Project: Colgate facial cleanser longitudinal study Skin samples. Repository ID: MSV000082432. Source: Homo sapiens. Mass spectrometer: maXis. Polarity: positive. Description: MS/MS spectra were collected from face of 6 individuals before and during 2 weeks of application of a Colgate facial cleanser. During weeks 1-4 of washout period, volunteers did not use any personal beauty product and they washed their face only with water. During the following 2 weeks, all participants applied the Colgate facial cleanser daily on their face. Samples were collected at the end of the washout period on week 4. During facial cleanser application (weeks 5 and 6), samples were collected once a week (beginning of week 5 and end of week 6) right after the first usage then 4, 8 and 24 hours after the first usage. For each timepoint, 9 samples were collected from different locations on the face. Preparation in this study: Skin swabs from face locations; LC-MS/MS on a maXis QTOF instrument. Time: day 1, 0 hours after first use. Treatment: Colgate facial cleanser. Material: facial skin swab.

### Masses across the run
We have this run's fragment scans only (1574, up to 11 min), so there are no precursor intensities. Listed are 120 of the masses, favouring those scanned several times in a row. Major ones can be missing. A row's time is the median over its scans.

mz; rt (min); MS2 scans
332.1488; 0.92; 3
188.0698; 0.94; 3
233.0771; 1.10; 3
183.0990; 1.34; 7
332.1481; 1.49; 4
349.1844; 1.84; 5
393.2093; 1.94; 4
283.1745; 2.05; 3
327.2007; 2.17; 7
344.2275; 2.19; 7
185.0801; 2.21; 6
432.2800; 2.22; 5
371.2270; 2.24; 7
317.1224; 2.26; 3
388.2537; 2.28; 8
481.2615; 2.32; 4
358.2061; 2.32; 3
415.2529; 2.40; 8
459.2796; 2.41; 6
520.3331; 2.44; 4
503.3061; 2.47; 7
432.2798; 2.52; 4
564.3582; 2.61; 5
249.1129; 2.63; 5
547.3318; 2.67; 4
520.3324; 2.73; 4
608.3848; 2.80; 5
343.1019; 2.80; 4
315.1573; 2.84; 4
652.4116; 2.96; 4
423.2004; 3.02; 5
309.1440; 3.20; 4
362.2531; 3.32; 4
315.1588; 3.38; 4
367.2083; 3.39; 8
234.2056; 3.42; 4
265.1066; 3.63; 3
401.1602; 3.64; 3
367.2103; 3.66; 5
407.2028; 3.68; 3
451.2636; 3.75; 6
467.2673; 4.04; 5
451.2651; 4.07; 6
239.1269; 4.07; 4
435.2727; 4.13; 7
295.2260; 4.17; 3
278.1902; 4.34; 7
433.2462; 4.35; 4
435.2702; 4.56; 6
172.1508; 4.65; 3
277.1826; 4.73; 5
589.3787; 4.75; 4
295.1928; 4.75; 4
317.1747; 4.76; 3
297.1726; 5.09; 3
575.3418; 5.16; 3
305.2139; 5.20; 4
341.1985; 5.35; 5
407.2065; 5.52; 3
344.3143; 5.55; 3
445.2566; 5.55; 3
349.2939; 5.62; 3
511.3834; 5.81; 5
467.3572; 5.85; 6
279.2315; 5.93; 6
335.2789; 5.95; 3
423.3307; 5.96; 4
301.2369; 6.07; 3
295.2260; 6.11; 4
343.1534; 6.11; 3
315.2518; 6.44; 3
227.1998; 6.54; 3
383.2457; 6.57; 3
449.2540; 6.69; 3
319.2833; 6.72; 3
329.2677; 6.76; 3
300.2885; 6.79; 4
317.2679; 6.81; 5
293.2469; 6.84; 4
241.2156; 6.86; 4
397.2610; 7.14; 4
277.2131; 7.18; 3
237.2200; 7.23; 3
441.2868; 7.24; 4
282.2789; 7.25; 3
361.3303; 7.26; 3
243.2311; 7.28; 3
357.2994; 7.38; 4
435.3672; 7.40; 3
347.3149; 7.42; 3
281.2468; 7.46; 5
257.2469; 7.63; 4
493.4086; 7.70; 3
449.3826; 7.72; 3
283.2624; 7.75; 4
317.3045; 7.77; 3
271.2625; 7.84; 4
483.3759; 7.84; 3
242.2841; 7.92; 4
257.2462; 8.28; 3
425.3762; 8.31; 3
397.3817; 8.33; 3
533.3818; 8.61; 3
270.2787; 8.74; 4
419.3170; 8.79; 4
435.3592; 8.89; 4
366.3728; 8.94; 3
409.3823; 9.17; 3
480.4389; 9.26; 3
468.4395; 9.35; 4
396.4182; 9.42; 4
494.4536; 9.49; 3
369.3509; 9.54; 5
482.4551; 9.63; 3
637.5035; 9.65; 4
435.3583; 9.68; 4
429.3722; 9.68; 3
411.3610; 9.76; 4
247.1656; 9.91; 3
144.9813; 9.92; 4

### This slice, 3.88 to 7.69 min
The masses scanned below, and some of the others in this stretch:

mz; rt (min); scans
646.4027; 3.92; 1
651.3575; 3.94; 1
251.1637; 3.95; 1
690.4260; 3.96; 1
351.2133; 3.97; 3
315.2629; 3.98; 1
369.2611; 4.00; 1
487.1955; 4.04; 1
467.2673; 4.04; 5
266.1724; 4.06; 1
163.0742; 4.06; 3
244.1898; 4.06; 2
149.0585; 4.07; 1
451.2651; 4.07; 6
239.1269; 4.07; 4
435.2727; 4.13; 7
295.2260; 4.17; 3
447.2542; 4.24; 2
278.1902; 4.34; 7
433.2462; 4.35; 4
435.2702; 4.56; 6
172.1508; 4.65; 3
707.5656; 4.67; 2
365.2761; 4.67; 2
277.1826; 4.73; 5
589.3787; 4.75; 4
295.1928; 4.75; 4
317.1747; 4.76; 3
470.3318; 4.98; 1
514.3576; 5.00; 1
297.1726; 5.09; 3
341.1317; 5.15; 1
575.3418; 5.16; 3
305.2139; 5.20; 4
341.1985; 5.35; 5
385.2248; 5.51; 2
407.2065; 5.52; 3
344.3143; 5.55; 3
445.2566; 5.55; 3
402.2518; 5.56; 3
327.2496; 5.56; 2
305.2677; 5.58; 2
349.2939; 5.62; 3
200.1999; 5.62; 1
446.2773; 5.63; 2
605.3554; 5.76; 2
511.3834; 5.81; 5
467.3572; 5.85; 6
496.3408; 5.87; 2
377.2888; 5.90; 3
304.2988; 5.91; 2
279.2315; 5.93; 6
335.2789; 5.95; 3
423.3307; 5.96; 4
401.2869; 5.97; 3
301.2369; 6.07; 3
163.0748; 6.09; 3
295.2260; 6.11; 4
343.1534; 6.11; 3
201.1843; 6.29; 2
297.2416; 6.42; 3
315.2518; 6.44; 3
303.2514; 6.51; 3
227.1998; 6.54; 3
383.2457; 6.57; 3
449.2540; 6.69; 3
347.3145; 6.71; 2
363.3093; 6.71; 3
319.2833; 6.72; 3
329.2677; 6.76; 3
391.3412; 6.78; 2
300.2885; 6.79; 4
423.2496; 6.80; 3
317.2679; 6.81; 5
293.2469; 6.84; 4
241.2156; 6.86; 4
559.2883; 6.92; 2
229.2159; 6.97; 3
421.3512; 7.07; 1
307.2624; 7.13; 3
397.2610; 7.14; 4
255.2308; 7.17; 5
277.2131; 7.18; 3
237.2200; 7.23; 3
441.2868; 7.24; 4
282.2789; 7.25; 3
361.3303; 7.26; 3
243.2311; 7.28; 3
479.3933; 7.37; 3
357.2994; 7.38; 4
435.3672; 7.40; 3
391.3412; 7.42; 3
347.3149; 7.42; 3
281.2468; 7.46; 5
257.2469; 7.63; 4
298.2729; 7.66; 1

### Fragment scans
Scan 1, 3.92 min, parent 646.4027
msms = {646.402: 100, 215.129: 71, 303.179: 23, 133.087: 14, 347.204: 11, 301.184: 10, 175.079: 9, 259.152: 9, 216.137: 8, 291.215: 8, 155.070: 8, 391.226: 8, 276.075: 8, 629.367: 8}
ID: Best ion formula, uncertain: C29H60NO14+. A better scan would help confirm this. Confidence 0.89.
Assigned peaks:
- 155.070 = C8H11O3+
- 215.129 = C11H19O4+
- 216.137 = C14H18NO+
- 259.152 = C13H23O5+
- 291.215 = C15H31O5+
- 303.179 = C15H27O6+
- 347.204 = C17H31O7+
- 646.402 = C29H60NO14+ (precursor)

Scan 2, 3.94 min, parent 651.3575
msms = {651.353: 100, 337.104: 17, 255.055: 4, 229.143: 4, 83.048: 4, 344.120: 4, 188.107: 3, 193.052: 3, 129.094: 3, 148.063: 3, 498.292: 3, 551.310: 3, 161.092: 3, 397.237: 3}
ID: Likely formula C29H56O14 ([M+Na]+, ion C29H56NaO14+). This ion alone may not settle the call. Confidence 0.71.
Assigned peaks:
- 83.048 = C5H7O+
- 229.143 = C12H21O4+
- 551.310 = C26H47O12+
- 651.353 = C29H56NaO14+ (precursor)

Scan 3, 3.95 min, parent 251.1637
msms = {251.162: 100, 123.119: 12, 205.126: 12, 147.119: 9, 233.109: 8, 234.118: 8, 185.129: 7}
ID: Ion formula C15H23O3+; adduct and structure open. A better scan would help confirm this.

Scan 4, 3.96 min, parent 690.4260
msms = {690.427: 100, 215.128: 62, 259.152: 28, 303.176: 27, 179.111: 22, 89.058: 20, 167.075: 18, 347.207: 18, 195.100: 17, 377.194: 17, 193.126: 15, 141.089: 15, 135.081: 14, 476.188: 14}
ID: Small ions: 89.058 C4H9O2+. Commonly read as 89.058 (polyethylene glycol unit), though other structures fit.

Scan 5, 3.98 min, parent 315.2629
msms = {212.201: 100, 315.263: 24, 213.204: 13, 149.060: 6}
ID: Tentatively 2-[3-(decanoylamino)propyl-dimethylazaniumyl]acetate, CCCCCCCCCC(=O)NCCC[N+](C)(C)CC(=O)[O-] (C17H34N2O3, [M+H]+). Confidence 0.53.
Assigned peaks:
- 149.060 = C9H9O2+
- 212.201 = C13H26NO+
- 315.263 = C17H35N2O3+ (precursor)
Structure candidates for C17H34N2O3 [M+H]+, most likely first:
- 2-[3-(decanoylamino)propyl-dimethylazaniumyl]acetate, CCCCCCCCCC(=O)NCCC[N+](C)(C)CC(=O)[O-]: 53%
- other: 47%

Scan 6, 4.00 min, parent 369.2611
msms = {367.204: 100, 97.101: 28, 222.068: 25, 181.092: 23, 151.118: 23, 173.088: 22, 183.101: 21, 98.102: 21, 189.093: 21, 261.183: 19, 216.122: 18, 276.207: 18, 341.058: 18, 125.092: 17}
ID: Best ion formula, uncertain: C21H37O5+. A better scan would help confirm this. Much of the strong signal is not assigned to this ion.

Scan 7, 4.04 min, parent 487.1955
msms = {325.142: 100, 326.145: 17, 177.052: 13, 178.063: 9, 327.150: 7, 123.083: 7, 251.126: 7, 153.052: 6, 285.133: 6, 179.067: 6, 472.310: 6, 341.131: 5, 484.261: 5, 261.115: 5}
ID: Best ion formula, uncertain: C26H31O9+. Confidence 0.58.
Assigned peaks:
- 251.126 = C14H19O4+
- 285.133 = C14H21O6+
- 325.142 = C20H21O4+

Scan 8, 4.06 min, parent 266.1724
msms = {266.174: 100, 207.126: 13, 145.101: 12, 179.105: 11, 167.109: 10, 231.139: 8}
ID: Best ion formula, uncertain: C15H24NO3+. A better scan would help confirm this. Confidence 0.77.
Assigned peaks:
- 145.101 = C11H13+
- 179.105 = C11H15O2+ loss of C4H9NO
- 231.139 = C15H19O2+ loss of H2O + NH3
- 266.174 = C15H24NO3+ (precursor)
Structure candidates for C15H20O3 [M+NH4]+, most likely first:
- 2,3-dihydroaromaticin, C=C1C(=O)OC2CC(C)C3CCC(=O)C3(C)CC12: 24%
- C=C1CCC2C(C)C(=O)OC2C2C1CC1OC12C: 3%
- other: 73%

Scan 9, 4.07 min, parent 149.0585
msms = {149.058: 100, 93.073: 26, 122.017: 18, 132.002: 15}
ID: Best ion formula, uncertain: C9H9O2+. May be an in-source fragment.

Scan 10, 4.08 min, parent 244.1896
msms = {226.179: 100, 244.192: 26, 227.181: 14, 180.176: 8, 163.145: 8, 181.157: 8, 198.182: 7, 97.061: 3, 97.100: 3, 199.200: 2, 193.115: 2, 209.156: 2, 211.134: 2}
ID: Likely formula C13H25NO3 ([M+H]+, ion C13H26NO3+). A better scan would help confirm this. Confidence 0.93.
Assigned peaks:
- 180.176 = C12H22N+ loss of CH2O2 + H2O
- 181.157 = C12H21O+ loss of CH5NO2
- 226.179 = C13H24NO2+ loss of H2O
- 244.192 = C13H26NO3+ (precursor)

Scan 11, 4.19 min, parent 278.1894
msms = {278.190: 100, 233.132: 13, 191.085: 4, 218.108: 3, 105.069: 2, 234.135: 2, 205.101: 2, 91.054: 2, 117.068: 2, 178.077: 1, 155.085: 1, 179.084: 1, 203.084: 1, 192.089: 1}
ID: Ion formula C20H24N+; adduct and structure open. Confidence 1.00.
Assigned peaks:
- 91.054 = C7H7+
- 105.069 = C8H9+
- 155.085 = C12H11+
- 179.084 = C14H11+ loss of C6H13N
- 191.085 = C15H11+ loss of C5H13N
- 205.101 = C16H13+ loss of C4H11N
- 233.132 = C18H17+ loss of C2H7N
- 278.190 = C20H24N+ (precursor)

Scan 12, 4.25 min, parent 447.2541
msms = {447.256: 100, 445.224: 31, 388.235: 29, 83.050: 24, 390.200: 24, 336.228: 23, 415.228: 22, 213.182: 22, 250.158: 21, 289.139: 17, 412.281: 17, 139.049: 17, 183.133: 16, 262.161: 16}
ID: Precursor loses CH4O to 415.228. Small ions: 83.050 C5H7O+.

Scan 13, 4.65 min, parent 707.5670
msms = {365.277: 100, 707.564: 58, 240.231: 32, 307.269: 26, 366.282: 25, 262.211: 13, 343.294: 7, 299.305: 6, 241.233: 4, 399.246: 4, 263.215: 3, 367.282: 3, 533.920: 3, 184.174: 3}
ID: Ion formula C38H76N4NaO6+; adduct and structure open. Confidence 0.98. Likely class: Carboxylic acids and derivatives.
Assigned peaks:
- 240.231 = C15H30NO+
- 262.211 = C12H28N3O3+
- 299.305 = C18H39N2O+
- 707.564 = C38H76N4NaO6+ (precursor)

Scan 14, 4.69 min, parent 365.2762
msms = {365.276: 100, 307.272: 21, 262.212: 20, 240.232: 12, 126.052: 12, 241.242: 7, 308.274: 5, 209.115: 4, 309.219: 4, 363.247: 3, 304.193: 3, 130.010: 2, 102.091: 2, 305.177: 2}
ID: [M+Na]+ of C19H38N2O3; probably Lauramidopropyl betaine, CCCCCCCCCCCC(=O)NCCC[N+](C)(C)CC(=O)[O-] or a near isomer. Confidence 0.89. Likely class: Carboxylic acids and derivatives.
Assigned peaks:
- 102.091 = C5H12NO+
- 126.052 = C4H9NNaO2+
- 209.115 = C10H18NaO3+
- 240.232 = C15H30NO+
- 262.212 = C15H29NNaO+
- 365.276 = C19H38N2NaO3+ (precursor)

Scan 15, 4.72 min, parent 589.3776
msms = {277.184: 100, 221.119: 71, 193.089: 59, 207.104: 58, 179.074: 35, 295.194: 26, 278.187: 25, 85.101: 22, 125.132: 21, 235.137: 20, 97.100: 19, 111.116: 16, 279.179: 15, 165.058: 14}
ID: Ion formula C28H61O8S2+; adduct and structure open. Confidence 0.96.
Assigned peaks:
- 85.101 = C6H13+
- 97.100 = C7H13+
- 111.116 = C8H15+
- 125.132 = C9H17+
- 165.058 = C6H13O3S+
- 179.074 = C7H15O3S+
- 193.089 = C8H17O3S+
- 207.104 = C9H19O3S+
- 221.119 = C10H21O3S+
- 235.137 = C11H23O3S+
- 277.184 = C14H29O3S+
- 295.194 = C14H31O4S+

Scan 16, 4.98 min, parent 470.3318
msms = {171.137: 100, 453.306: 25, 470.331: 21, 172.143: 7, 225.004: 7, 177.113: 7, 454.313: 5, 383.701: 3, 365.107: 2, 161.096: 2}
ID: Likely formula C22H44O9 ([M+NH4]+, ion C22H48NO9+). Confidence 0.96. Likely class: Fatty Acyls.
Assigned peaks:
- 171.137 = C10H19O2+
- 177.113 = C8H17O4+
- 453.306 = C22H45O9+ loss of NH3
- 470.331 = C22H48NO9+ (precursor)
Structure candidates for C22H44O9 [M+NH4]+, most likely first:
- CCCCCCCC(=O)OCCOCCOCCOCCOCCOCCOCCO: 49%
- CCCCC(CC)C(=O)OCCOCCOCCOCCOCCOCCOCCO: 25%
- other: 26%

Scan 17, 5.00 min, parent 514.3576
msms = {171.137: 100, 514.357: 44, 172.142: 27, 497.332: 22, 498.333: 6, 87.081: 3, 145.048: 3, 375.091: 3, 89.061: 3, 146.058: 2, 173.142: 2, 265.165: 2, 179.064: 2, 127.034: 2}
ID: Likely formula C24H48O10 ([M+NH4]+, ion C24H52NO10+). Confidence 0.96.
Assigned peaks:
- 171.137 = C10H19O2+
- 497.332 = C24H49O10+ loss of NH3
- 514.357 = C24H52NO10+ (precursor)
Structure candidates for C24H48O10 [M+NH4]+, most likely first:
- CCCCCCCC(=O)OCCOCCOCCOCCOCCOCCOCCOCCO: 42%
- CCCCC(CC)C(=O)OCCOCCOCCOCCOCCOCCOCCOCCO: 23%
- other: 35%

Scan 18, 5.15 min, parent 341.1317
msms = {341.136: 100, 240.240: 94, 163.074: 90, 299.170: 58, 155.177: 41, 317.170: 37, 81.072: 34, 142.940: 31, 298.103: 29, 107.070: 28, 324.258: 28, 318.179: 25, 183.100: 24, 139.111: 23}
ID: Best ion formula, uncertain: C15H21N2O7+. The call may need more than this one scan. Much of the strong signal is not assigned to this ion.

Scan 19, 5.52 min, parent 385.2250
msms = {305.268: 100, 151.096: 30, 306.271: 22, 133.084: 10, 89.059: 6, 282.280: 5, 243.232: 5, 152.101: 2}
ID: Tentatively 2-[2-(2-undecoxyethoxy)ethoxy]ethyl hydrogen sulfate, CCCCCCCCCCCOCCOCCOCCOS(=O)(=O)O or a related isomer (C17H36O7S, [M+H]+). Confidence 0.62. Likely class: Organic sulfuric acids and derivatives.
Assigned peaks:
- 89.059 = C4H9O2+
- 133.084 = C6H13O3+
- 151.096 = C6H15O4+
- 243.232 = C15H31O2+
- 305.268 = C17H37O4+ loss of SO3

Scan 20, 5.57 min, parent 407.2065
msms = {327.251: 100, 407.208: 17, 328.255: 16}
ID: Elutes with scan 19, and together they fit one molecule, C17H36O7S, as [M+H]+ there and [M+Na]+ here. So this ion is probably C17H36NaO7S+.
Assigned peaks:
- 327.251 = C17H36NaO4+ loss of SO3
- 407.208 = C17H36NaO7S+ (precursor)
Structure candidates for C17H36O7S [M+Na]+, most likely first:
- 2-[2-(2-undecoxyethoxy)ethoxy]ethyl hydrogen sulfate, CCCCCCCCCCCOCCOCCOCCOS(=O)(=O)O: 46%
- other: 54%

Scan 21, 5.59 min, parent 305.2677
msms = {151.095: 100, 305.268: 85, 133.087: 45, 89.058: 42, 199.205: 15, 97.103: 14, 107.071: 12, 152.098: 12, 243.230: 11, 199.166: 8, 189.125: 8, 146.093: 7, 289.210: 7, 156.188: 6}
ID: Likely formula C17H36O4 ([M+H]+, ion C17H37O4+). Confidence 0.96. Likely class: Organooxygen compounds.
Assigned peaks:
- 107.071 = C4H11O3+
- 151.095 = C6H15O4+
- 199.205 = C13H27O+
- 243.230 = C15H31O2+ loss of C2H6O2
- 305.268 = C17H37O4+ (precursor)
Structure candidates for C17H36O4 [M+H]+, most likely first:
- 2-[2-(2-undecoxyethoxy)ethoxy]ethanol, CCCCCCCCCCCOCCOCCOCCO: 59%
- other: 41%

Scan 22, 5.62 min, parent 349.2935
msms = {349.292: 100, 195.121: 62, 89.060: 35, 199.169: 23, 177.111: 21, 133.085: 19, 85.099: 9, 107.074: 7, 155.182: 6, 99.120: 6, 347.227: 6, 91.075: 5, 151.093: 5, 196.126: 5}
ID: Likely formula C19H40O5 ([M+H]+, ion C19H41O5+). Confidence 0.94. Likely class: Organooxygen compounds.
Assigned peaks:
- 91.075 = C4H11O2+
- 195.121 = C8H19O5+
- 349.292 = C19H41O5+ (precursor)
Structure candidates for C19H40O5 [M+H]+, most likely first:
- 2-[2-[2-(2-undecoxyethoxy)ethoxy]ethoxy]ethanol, CCCCCCCCCCCOCCOCCOCCOCCO: 40%
- 2-[2-[2-[2-(3-methyldecoxy)ethoxy]ethoxy]ethoxy]ethanol, CCCCCCCC(C)CCOCCOCCOCCOCCO: 3%
- other: 57%

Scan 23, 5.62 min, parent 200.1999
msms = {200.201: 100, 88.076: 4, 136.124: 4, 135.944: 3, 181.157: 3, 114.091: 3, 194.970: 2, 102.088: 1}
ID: Likely formula C12H25NO ([M+H]+, ion C12H26NO+). Confidence 0.97.
Assigned peaks:
- 88.076 = C4H10NO+
- 114.091 = C6H12NO+ loss of C6H14
- 200.201 = C12H26NO+ (precursor)
Structure candidates for C12H25NO [M+H]+, most likely first:
- Dodecanamide, CCCCCCCCCCCC(N)=O: 49%
- N,N-Dimethyldecanamide, CCCCCCCCCC(=O)N(C)C: 4%
- other: 47%

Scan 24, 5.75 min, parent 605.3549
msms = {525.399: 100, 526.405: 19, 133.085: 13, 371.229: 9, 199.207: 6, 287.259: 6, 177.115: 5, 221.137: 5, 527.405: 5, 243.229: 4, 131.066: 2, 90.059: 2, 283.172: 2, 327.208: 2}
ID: Likely formula C27H56O12S ([M+H]+, ion C27H57O12S+). Confidence 0.95.
Assigned peaks:
- 133.085 = C6H13O3+
- 199.207 = C13H27O+
- 221.137 = C10H21O5+
- 287.259 = C17H35O3+
- 371.229 = C16H35O9+
- 525.399 = C27H57O9+ loss of SO3
Structure candidates for C27H56O12S [M+H]+, most likely first:
- CCCCCCCCCCCOCCOCCOCCOCCOCCOCCOCCOCCOS(=O)(=O)O (in silico): 22%
- other: 78%

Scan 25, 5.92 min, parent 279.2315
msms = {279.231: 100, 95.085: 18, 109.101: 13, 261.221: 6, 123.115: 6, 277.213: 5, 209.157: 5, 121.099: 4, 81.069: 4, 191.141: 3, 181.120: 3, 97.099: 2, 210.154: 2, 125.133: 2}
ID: Ion formula C18H31O2+; adduct and structure open. Confidence 1.00.
Assigned peaks:
- 81.069 = C6H9+
- 95.085 = C7H11+
- 109.101 = C8H13+
- 125.133 = C9H17+
- 261.221 = C18H29O+ loss of H2O
- 279.231 = C18H31O2+ (precursor)

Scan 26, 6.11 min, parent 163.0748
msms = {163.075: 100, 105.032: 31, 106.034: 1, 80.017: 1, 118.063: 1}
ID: Ion formula C10H11O2+; adduct and structure open. May be an in-source fragment. Confidence 0.97.
Assigned peaks:
- 105.032 = C7H5O+ loss of C3H6O
- 163.075 = C10H11O2+ (precursor)

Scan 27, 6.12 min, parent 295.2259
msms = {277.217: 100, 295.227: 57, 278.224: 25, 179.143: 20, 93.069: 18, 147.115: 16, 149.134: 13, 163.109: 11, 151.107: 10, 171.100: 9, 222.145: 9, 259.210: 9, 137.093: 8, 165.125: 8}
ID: Ion formula C18H31O3+; adduct and structure open. Confidence 1.00.
Assigned peaks:
- 93.069 = C7H9+
- 147.115 = C11H15+
- 171.100 = C9H15O3+
- 179.143 = C12H19O+
- 277.217 = C18H29O2+ loss of H2O
- 295.227 = C18H31O3+ (precursor)

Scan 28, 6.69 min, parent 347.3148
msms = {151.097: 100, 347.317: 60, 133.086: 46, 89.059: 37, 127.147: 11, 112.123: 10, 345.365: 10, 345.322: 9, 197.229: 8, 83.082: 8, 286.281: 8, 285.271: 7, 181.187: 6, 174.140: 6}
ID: Likely formula C20H42O4 ([M+H]+, ion C20H43O4+). Confidence 0.96. Likely class: Organooxygen compounds.
Assigned peaks:
- 127.147 = C9H19+
- 151.097 = C6H15O4+
- 347.317 = C20H43O4+ (precursor)
Structure candidates for C20H42O4 [M+H]+, most likely first:
- 2-[2-(2-tetradecoxyethoxy)ethoxy]ethanol, CCCCCCCCCCCCCCOCCOCCOCCO: 38%
- other: 62%

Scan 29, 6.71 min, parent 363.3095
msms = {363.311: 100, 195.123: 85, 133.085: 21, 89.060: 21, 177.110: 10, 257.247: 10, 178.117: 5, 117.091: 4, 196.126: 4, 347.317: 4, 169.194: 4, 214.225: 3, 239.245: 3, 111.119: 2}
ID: C20H42O5, [M+H]+: 3,6,9,12-Tetraoxatetracosan-1-ol or an isomer (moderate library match). CCCCCCCCCCCCOCCOCCOCCOCCO Branching and double-bond position are not determined by this spectrum.
Assigned peaks:
- 169.194 = C12H25+
- 195.123 = C8H19O5+
- 257.247 = C16H33O2+
- 363.311 = C20H43O5+ (precursor)

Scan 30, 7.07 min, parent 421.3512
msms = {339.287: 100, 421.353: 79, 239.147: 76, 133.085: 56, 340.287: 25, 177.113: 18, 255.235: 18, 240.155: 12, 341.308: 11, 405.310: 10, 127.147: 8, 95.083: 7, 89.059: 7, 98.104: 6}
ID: Likely formula C23H48O6 ([M+H]+, ion C23H49O6+). Confidence 0.95. Likely class: Organooxygen compounds.
Assigned peaks:
- 127.147 = C9H19+
- 239.147 = C10H23O6+
- 339.287 = C21H39O3+
- 421.353 = C23H49O6+ (precursor)
Structure candidates for C23H48O6 [M+H]+, most likely first:
- 2-[2-[2-[2-(2-tridecoxyethoxy)ethoxy]ethoxy]ethoxy]ethanol, CCCCCCCCCCCCCOCCOCCOCCOCCOCCO: 23%
- CC(C)CCCCCCCCCCOCCOCCOCCOCCOCCO: 8%
- other: 69%

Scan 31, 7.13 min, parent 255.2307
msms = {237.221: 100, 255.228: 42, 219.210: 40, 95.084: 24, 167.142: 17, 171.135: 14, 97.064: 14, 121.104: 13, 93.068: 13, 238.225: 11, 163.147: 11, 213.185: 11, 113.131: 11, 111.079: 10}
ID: Ion formula C16H31O2+; adduct and structure open. May be an in-source fragment. Confidence 1.00.
Assigned peaks:
- 95.084 = C7H11+
- 97.064 = C6H9O+
- 113.131 = C8H17+
- 167.142 = C11H19O+ loss of C5H12O
- 213.185 = C13H25O2+ loss of C3H6
- 219.210 = C16H27+ loss of 2 H2O
- 237.221 = C16H29O+ loss of H2O
- 255.228 = C16H31O2+ (precursor)

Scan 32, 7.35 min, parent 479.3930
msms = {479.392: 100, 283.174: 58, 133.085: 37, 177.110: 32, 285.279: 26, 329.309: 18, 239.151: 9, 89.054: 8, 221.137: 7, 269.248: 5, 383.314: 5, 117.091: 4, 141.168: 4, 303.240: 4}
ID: Likely formula C26H54O7 ([M+H]+, ion C26H55O7+). Confidence 0.96. Likely class: Organooxygen compounds.
Assigned peaks:
- 117.091 = C6H13O2+
- 283.174 = C12H27O7+
- 285.279 = C18H37O2+
- 383.314 = C23H43O4+
- 479.392 = C26H55O7+ (precursor)
Structure candidates for C26H54O7 [M+H]+, most likely first:
- 3,6,9,12,15,18-Hexaoxadotriacontan-1-ol, CCCCCCCCCCCCCCOCCOCCOCCOCCOCCOCCO: 31%
- other: 69%

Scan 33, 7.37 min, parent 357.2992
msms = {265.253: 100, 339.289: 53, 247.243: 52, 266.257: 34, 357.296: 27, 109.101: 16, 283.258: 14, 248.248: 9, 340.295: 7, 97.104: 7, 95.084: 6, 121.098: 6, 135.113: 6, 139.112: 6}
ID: Tentative: MG 18:1 (C21H40O4, [M+H]+).
Assigned peaks:
- 95.084 = C7H11+
- 109.101 = C8H13+
- 139.112 = C9H15O+
- 247.243 = C18H31+
- 265.253 = C18H33O+ loss of C3H8O3
- 339.289 = C21H39O3+ loss of H2O
- 357.296 = C21H41O4+ (precursor)

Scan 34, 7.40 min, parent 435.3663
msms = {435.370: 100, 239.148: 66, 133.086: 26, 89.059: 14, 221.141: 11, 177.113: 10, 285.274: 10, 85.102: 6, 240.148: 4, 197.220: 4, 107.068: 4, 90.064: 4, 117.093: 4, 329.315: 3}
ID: Likely formula C24H50O6 ([M+H]+, ion C24H51O6+). Confidence 0.96. Likely class: Organooxygen compounds.
Assigned peaks:
- 85.102 = C6H13+
- 239.148 = C10H23O6+
- 435.370 = C24H51O6+ (precursor)
Structure candidates for C24H50O6 [M+H]+, most likely first:
- CCCCCCCCCCCCCCOCCOCCOCCOCCOCCO: 38%
- CCCCCCCCOCCOCCOCCOCCOCCOCCCCCC: 14%
- CCCCCCCOCCOCCOCCOCCOCCOCCCCCCC: 5%
- other: 43%

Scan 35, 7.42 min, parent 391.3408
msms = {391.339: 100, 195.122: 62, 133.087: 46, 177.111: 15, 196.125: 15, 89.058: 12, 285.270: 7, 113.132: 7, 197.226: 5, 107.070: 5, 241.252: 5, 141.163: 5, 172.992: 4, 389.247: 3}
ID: Likely formula C22H46O5 ([M+H]+, ion C22H47O5+). Confidence 0.94. Likely class: Organooxygen compounds.
Assigned peaks:
- 107.070 = C4H11O3+
- 113.132 = C8H17+
- 141.163 = C10H21+
- 195.122 = C8H19O5+
- 197.226 = C14H29+
- 241.252 = C16H33O+
- 391.339 = C22H47O5+ (precursor)
Structure candidates for C22H46O5 [M+H]+, most likely first:
- 2-[2-[2-(2-tetradecoxyethoxy)ethoxy]ethoxy]ethanol, CCCCCCCCCCCCCCOCCOCCOCCOCCO: 58%
- other: 42%

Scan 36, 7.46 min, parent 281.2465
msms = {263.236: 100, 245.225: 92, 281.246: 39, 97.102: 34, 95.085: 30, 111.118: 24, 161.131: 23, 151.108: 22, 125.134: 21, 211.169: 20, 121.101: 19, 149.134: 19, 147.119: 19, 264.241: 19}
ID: Ion formula C18H33O2+; adduct and structure open. Confidence 1.00. Likely class: Fatty Acyls.
Assigned peaks:
- 95.085 = C7H11+
- 97.102 = C7H13+
- 111.118 = C8H15+
- 121.101 = C9H13+
- 211.169 = C13H23O2+ loss of C5H10
- 245.225 = C18H29+ loss of 2 H2O
- 263.236 = C18H31O+ loss of H2O
- 281.246 = C18H33O2+ (precursor)

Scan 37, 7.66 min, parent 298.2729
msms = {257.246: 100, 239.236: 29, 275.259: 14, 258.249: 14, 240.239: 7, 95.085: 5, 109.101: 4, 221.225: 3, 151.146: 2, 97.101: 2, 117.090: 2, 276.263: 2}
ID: Ion formula C18H36NO2+; adduct and structure open. Confidence 0.95.
Assigned peaks:
- 95.085 = C7H11+
- 239.236 = C16H31O+ loss of C2H5NO
- 257.246 = C16H33O2+ loss of C2H3N

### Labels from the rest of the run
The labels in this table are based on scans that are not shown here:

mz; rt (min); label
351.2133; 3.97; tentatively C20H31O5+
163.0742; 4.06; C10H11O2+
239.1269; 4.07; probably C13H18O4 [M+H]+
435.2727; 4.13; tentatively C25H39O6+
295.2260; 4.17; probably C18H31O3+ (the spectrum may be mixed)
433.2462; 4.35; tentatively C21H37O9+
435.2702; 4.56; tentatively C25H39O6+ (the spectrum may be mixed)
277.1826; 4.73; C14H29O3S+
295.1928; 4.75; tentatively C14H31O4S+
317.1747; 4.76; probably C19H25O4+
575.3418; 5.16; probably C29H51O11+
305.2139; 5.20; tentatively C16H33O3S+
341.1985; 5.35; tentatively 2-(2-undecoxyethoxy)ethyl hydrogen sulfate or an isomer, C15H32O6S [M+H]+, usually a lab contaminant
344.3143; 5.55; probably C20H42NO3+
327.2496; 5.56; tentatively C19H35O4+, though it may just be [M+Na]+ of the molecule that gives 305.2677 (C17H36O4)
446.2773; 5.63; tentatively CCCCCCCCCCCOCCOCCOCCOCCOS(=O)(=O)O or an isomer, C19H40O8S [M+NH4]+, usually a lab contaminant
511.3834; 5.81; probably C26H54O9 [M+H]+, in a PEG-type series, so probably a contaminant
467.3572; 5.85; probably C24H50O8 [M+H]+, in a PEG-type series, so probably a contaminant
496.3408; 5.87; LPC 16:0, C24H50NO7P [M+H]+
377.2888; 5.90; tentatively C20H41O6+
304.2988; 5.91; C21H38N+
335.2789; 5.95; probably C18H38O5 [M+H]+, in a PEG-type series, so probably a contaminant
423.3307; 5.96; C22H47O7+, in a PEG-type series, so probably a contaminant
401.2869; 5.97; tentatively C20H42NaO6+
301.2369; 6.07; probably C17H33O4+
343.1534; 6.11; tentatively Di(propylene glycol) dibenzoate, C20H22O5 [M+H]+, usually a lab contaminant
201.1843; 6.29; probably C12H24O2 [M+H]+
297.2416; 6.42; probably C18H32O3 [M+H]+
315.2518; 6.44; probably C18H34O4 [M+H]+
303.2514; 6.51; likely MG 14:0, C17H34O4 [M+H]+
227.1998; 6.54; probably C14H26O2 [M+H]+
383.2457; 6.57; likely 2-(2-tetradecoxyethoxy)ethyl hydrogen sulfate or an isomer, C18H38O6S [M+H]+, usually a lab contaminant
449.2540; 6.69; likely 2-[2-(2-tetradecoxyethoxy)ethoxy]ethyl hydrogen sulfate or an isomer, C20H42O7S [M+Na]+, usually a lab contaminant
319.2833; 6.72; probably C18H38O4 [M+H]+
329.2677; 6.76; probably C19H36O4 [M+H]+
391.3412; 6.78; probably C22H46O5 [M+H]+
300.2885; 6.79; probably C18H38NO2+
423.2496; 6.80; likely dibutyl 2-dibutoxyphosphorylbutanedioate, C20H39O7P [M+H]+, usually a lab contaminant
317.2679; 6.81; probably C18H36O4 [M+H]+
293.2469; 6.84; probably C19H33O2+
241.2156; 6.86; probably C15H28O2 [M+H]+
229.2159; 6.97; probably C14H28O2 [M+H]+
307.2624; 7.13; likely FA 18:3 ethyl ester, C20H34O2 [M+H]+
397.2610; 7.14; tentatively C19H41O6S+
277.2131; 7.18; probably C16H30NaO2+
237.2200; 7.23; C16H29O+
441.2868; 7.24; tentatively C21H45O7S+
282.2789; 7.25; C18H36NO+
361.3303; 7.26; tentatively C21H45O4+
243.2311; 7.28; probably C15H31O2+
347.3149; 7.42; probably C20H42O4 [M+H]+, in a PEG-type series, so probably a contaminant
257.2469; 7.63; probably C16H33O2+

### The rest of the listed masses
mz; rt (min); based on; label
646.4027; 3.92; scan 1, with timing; probably [M+NH4]+ of the molecule that gives 651.3575 (C29H56O14)
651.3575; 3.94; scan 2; probably C29H56O14 [M+Na]+
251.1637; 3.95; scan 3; probably C15H23O3+
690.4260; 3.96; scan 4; unknown
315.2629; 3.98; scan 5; tentatively 2-[3-(decanoylamino)propyl-dimethylazaniumyl]acetate, C17H34N2O3 [M+H]+, usually a lab contaminant
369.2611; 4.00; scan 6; tentatively C21H37O5+ (the spectrum may be mixed)
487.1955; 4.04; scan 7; tentatively C26H31O9+
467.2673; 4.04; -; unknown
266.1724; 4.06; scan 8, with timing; tentatively C15H24NO3+, though it may just be [M+Na]+ of the molecule that gives 244.1898 (C13H25NO3)
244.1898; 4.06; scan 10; probably C13H25NO3 [M+H]+
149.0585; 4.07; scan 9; tentatively C9H9O2+
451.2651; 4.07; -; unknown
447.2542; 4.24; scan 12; unknown
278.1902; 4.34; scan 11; C20H24N+
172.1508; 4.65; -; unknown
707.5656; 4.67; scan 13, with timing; probably [2M+Na]+ of the molecule that gives 365.2761 (likely Lauramidopropyl betaine or an isomer), usually a lab contaminant
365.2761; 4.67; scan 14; likely Lauramidopropyl betaine or an isomer, C19H38N2O3 [M+Na]+, usually a lab contaminant
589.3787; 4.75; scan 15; C28H61O8S2+
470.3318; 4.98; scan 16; probably C22H44O9 [M+NH4]+
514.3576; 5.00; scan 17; probably C24H48O10 [M+NH4]+
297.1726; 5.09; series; probably an ethoxylated polymer, in a series 44.026 Da apart in neutral mass
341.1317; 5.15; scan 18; tentatively C15H21N2O7+ (the spectrum may be mixed)
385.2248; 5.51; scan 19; tentatively 2-[2-(2-undecoxyethoxy)ethoxy]ethyl hydrogen sulfate or an isomer, C17H36O7S [M+H]+, usually a lab contaminant
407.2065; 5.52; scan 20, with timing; probably [M+Na]+ of the molecule that gives 385.2248 (C17H36O7S), usually a lab contaminant
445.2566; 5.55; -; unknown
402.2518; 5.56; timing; probably [M+NH4]+ of the molecule that gives 385.2248 (C17H36O7S), usually a lab contaminant
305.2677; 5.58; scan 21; probably C17H36O4 [M+H]+
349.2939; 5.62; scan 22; probably C19H40O5 [M+H]+
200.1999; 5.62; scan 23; probably C12H25NO [M+H]+
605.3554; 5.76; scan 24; probably C27H56O12S [M+H]+
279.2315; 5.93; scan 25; C18H31O2+
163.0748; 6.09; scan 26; C10H11O2+
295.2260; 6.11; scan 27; C18H31O3+
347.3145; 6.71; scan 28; probably C20H42O4 [M+H]+
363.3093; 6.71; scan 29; tentatively 3,6,9,12-Tetraoxatetracosan-1-ol or an isomer, C20H42O5 [M+H]+, usually a lab contaminant
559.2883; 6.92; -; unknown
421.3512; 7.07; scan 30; probably C23H48O6 [M+H]+
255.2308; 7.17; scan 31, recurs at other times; C16H31O2+ (perhaps background, or a peak's tail)
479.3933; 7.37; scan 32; probably C26H54O7 [M+H]+, in a PEG-type series, so probably a contaminant
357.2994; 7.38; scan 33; tentatively MG 18:1 or an isomer, C21H40O4 [M+H]+
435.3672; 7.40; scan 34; probably C24H50O6 [M+H]+, in a PEG-type series, so probably a contaminant
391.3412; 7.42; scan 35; probably C22H46O5 [M+H]+, in a PEG-type series, so probably a contaminant
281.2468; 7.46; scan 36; C18H33O2+
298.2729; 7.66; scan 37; C18H36NO2+

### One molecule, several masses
- At 3.94 min, 2 masses probably come from one molecule, C29H56O14: 651.3575 [M+Na]+ and 646.4027 [M+NH4]+.
- At 4.67 min, 2 masses probably come from one molecule, likely Lauramidopropyl betaine or an isomer (C19H38N2O3), usually a lab contaminant: 365.2761 [M+Na]+ and 707.5656 [2M+Na]+.
- At 5.51 min, 3 masses probably come from one molecule, tentatively 2-[2-(2-undecoxyethoxy)ethoxy]ethyl hydrogen sulfate or an isomer (C17H36O7S), usually a lab contaminant: 385.2248 [M+H]+, 407.2065 [M+Na]+ and 402.2518 [M+NH4]+.